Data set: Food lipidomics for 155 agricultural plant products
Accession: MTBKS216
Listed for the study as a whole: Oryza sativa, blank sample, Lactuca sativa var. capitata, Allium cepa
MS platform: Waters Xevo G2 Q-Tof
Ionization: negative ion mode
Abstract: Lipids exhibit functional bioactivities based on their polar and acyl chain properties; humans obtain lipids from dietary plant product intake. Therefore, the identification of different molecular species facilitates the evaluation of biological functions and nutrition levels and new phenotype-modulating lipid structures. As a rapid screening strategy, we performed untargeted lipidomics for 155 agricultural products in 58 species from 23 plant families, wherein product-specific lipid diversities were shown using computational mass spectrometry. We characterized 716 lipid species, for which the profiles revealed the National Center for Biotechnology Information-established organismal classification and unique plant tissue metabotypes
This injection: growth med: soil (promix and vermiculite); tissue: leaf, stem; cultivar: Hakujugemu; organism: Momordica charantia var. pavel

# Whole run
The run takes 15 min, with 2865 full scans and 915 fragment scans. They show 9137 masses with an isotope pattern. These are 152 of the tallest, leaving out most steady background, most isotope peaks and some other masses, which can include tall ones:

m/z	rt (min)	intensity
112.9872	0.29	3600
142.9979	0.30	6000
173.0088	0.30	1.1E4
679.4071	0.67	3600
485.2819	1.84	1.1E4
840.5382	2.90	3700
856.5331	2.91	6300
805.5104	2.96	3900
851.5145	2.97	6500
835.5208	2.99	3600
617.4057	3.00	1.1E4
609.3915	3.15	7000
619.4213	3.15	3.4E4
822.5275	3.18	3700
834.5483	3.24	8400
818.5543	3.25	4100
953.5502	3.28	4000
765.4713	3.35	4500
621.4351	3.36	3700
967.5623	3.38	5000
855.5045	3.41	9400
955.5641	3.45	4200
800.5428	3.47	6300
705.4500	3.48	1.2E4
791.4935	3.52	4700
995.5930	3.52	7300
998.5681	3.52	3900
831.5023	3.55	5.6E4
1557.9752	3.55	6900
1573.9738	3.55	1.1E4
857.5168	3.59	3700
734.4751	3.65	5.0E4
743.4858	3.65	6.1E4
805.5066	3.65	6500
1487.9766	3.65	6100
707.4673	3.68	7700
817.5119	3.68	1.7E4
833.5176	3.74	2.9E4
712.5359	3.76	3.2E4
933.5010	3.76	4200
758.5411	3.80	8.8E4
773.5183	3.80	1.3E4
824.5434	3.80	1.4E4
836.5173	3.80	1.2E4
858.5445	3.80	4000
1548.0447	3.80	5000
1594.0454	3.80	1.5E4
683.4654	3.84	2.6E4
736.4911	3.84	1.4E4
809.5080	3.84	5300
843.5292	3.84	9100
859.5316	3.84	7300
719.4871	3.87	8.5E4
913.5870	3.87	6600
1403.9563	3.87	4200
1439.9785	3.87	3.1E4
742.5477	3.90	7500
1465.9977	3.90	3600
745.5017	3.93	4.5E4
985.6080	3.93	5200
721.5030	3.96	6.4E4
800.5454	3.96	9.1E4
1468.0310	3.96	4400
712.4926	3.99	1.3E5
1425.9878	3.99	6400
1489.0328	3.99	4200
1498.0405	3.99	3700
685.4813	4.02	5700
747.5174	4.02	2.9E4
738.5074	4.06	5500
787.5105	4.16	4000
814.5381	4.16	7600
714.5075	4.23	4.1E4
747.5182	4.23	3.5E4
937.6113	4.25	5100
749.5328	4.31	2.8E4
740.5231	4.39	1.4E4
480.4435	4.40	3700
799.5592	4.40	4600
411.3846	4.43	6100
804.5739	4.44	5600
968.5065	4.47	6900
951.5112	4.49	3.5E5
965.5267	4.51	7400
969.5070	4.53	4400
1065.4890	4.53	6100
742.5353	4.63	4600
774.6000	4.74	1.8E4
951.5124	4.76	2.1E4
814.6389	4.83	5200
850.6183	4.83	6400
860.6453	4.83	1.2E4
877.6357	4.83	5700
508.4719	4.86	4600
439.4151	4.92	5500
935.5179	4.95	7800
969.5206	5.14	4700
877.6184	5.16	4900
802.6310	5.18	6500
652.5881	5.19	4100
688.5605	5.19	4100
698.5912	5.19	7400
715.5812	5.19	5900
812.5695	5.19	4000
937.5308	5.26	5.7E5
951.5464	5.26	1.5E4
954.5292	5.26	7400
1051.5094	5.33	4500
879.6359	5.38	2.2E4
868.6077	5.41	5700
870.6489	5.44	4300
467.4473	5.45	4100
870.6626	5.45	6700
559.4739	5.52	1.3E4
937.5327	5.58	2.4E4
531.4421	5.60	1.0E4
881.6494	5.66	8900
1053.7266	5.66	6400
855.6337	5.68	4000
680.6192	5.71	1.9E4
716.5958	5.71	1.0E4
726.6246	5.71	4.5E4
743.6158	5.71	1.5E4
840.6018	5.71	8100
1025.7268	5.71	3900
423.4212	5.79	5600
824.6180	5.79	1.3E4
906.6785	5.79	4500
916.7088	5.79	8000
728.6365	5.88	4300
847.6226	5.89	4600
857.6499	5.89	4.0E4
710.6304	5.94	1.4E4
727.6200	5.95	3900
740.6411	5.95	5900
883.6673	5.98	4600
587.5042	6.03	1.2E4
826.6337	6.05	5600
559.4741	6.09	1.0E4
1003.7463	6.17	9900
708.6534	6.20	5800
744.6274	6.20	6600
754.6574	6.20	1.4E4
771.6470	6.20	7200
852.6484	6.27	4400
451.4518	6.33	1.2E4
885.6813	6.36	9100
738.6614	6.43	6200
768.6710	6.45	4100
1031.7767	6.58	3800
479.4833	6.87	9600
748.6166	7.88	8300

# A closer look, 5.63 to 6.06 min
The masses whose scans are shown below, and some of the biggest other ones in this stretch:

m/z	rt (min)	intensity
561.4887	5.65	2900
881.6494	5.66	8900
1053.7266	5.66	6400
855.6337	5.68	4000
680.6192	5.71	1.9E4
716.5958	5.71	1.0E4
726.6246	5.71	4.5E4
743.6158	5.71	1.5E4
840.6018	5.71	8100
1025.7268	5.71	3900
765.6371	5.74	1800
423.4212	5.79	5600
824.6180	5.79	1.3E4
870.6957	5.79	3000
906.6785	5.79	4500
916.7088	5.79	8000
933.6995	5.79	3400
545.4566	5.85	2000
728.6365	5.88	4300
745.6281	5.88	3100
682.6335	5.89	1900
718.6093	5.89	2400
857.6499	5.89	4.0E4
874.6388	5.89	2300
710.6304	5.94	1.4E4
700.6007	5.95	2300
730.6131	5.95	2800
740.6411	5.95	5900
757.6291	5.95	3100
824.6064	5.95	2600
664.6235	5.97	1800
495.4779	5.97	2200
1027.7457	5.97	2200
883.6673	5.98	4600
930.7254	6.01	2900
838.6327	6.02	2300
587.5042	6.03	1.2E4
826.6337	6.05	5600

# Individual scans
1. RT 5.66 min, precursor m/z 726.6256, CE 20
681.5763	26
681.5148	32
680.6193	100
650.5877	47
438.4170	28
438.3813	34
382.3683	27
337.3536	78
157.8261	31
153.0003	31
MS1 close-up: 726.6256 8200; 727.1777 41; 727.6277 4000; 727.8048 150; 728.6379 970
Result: Mass differences fit CH2O2 to 680.6193. Fragments: 680.6193 C42H82NO5-, 382.3683 C24H48NO2-. Ion formula C43H84NO7-; adduct and structure open.

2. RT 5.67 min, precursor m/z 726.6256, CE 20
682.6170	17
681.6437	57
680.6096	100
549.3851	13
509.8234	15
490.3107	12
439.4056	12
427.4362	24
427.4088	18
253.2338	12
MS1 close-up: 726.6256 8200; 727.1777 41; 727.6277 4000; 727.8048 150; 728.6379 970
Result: Ion formula C43H84NO7-; adduct and structure open. This scan alone may not settle the call.

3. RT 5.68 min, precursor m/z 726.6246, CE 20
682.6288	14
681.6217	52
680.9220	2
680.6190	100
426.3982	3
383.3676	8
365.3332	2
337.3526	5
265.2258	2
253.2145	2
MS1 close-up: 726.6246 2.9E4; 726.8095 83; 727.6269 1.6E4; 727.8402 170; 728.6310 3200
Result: Mass differences fit CH2O2 to 680.6190. Ion formula C43H84NO7-; adduct and structure open. Confidence 0.97. Likely class: Sphingolipids. This scan alone may not settle the call.

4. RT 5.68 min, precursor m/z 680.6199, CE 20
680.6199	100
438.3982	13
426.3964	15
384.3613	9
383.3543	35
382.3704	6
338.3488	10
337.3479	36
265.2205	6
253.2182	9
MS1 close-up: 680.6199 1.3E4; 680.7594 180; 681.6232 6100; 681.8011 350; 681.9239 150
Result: Comes out with scan 1, and the two masses fit one molecule, C42H83NO5, as [M+HCOO]- there and [M-H]- here. That would make the ion C42H82NO5-.

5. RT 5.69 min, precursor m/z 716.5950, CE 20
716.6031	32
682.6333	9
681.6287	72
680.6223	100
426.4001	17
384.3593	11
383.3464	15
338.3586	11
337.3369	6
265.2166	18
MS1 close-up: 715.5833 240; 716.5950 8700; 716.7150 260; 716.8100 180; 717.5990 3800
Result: Appears at about the same time as scan 4, and the two masses fit one molecule, C42H83NO5, as [M-H]- there and [M+Cl]- here. The ion is then C42H83ClNO5-.

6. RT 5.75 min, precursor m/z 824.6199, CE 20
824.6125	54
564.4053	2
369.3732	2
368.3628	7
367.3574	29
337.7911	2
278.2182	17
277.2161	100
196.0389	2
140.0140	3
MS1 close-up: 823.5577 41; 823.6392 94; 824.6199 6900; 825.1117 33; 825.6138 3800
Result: phosphatidylethanolamine; PE 18:3_24:0; C47H88NO8P; [M-H]-.

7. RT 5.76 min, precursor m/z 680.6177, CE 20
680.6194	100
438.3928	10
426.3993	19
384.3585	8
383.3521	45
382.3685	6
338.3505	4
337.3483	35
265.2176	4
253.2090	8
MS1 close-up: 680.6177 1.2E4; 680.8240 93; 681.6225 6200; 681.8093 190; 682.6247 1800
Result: Appears at about the same time as scan 1, and the two masses fit one molecule, C42H83NO5, as [M+HCOO]- there and [M-H]- here. So this ion is probably C42H82NO5-.

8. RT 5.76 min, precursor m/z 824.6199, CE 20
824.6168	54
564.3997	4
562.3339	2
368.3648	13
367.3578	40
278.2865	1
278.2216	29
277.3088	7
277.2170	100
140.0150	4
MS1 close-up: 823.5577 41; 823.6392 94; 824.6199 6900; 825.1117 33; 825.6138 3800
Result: Ion C47H87NO8P-, likely [M-H]- of C47H88NO8P; structure open. Confidence 1.00. Likely class: Glycerophospholipids.

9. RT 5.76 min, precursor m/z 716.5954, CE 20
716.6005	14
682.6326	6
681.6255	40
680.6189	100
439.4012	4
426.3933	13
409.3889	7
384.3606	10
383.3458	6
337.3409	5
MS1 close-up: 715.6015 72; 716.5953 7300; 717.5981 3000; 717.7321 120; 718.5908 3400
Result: Elutes with scan 4, and together they fit one molecule, C42H83NO5, as [M-H]- there and [M+Cl]- here. The ion is then C42H83ClNO5-.

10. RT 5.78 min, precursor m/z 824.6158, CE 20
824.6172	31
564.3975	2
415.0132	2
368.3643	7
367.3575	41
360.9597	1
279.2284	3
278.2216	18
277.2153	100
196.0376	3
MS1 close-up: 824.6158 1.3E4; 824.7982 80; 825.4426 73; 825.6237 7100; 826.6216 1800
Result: [M-H]- of PE 18:3_24:0, C47H88NO8P (rule-based lipid annotation).

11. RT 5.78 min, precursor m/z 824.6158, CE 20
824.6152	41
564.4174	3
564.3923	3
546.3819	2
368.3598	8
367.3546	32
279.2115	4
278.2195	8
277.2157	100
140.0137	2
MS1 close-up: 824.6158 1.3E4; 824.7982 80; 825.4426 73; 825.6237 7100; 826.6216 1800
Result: Ion C47H87NO8P-, likely [M-H]- of C47H88NO8P; structure open. Confidence 1.00. Likely class: Glycerophospholipids.

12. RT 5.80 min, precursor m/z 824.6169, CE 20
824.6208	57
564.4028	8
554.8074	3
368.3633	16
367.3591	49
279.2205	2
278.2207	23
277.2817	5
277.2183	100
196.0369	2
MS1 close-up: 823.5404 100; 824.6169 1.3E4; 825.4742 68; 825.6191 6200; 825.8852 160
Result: Peaks explained: 564.4028 C29H59NO7P-, 367.3591 C24H47O2-. [M-H]- of PE 18:3_24:0, C47H88NO8P (rule-based lipid annotation).

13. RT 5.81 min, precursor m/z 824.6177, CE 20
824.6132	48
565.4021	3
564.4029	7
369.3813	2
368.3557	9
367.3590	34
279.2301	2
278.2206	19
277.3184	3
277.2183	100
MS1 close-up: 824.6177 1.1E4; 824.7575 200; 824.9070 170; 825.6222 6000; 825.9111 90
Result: Assigned ions: 564.4029 C29H59NO7P-, 367.3590 C24H47O2-. Ion C47H87NO8P-, likely [M-H]- of C47H88NO8P; structure open. Confidence 1.00. Likely class: Glycerophospholipids.

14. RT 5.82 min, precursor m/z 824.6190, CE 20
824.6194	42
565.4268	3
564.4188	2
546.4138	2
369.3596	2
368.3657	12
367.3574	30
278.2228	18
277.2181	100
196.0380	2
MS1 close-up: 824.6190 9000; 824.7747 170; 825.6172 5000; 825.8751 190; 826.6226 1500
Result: The fragments point to phosphatidylethanolamine: PE 18:3_24:0, C47H88NO8P, [M-H]-.

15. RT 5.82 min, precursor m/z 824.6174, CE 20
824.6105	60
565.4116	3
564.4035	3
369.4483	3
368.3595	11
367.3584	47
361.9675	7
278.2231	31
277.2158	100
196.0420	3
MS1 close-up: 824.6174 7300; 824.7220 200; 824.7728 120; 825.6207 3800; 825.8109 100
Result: Fragment formulas: 564.4035 C29H59NO7P-, 367.3584 C24H47O2-. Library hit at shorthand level: PE 18:3_24:0 | C47H88NO8P | [M-H]-.

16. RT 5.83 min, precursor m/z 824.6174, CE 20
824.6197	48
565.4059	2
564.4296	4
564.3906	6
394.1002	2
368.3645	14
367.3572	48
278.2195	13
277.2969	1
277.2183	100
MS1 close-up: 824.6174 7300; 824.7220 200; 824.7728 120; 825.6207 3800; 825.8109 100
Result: Ion C47H87NO8P-, likely [M-H]- of C47H88NO8P; structure open. Confidence 1.00.

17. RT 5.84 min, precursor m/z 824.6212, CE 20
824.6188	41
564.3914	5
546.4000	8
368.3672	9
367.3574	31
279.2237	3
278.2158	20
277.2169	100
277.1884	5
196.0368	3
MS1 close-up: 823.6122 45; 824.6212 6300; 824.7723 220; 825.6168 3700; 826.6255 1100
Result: Fragments are those of a phosphatidylethanolamine. Mass fits PE 18:3_24:0, C47H88NO8P, as [M-H]-.

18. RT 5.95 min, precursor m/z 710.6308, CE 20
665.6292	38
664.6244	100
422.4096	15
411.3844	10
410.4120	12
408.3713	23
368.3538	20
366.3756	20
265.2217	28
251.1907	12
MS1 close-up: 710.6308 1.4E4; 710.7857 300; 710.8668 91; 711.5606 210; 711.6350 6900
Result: Assigned ions: 664.6244 C42H82NO4-, 411.3844 C26H51O3-, 368.3538 C23H46NO2-. Ion formula C43H84NO6-; adduct and structure open. Confidence 0.99. Likely class: Sphingolipids.

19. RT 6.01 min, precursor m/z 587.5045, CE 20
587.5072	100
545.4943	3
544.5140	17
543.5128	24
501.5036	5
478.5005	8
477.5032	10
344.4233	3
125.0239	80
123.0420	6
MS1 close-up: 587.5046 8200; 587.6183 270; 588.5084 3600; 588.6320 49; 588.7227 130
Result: Peaks explained: 543.5128 C37H67O2-, 501.5036 C35H65O-, 125.0239 C6H5O3-. Ion C38H67O4-, likely [M-H]- of C38H68O4; structure open. Confidence 0.96.
Structure candidates for C38H68O4 [M-H]-, most likely first: 0.10 CCCCCCCCCCCCCCCCCCCCCCCCCCCCCCCC(=O)c1c(O)cc(O)cc1O (in silico) | 0.90 none of these

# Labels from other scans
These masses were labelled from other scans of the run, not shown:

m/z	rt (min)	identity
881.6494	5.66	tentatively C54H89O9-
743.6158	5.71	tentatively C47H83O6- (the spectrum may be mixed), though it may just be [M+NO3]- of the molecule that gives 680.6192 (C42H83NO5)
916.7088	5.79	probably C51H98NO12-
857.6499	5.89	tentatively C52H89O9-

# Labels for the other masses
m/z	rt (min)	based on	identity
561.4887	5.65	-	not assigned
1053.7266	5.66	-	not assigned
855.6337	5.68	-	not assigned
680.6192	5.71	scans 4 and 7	probably C42H83NO5 [M-H]-
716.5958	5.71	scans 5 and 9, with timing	probably [M+Cl]- of the molecule that gives 680.6192 (C42H83NO5)
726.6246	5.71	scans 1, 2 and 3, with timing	probably [M+HCOO]- of the molecule that gives 680.6192 (C42H83NO5)
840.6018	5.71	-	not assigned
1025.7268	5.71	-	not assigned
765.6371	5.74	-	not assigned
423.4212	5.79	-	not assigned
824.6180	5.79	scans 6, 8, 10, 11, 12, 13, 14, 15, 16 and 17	PE 18:3_24:0, C47H88NO8P [M-H]-
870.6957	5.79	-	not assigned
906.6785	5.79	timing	probably [M+Cl]- of the molecule that gives 916.7088 (C50H97NO10)
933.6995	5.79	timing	probably [M+NO3]- of the molecule that gives 916.7088 (C50H97NO10)
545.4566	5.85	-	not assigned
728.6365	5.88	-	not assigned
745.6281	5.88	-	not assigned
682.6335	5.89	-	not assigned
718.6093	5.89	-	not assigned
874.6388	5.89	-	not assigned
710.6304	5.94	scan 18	C43H84NO6-
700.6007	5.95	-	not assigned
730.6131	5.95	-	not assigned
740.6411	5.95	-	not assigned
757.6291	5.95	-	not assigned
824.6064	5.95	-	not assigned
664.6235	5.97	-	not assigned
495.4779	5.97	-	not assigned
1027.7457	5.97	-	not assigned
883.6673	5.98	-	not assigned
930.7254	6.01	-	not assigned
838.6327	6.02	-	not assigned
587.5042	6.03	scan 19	probably C38H68O4 [M-H]-
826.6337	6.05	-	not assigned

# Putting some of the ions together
- At 5.71 min, 3 masses probably come from one molecule, C42H83NO5: 680.6192 [M-H]-, 726.6246 [M+HCOO]- and 716.5958 [M+Cl]-.
- At 5.79 min, 3 masses probably come from one molecule, C50H97NO10: 916.7088 [M+HCOO]-, 906.6785 [M+Cl]- and 933.6995 [M+NO3]-.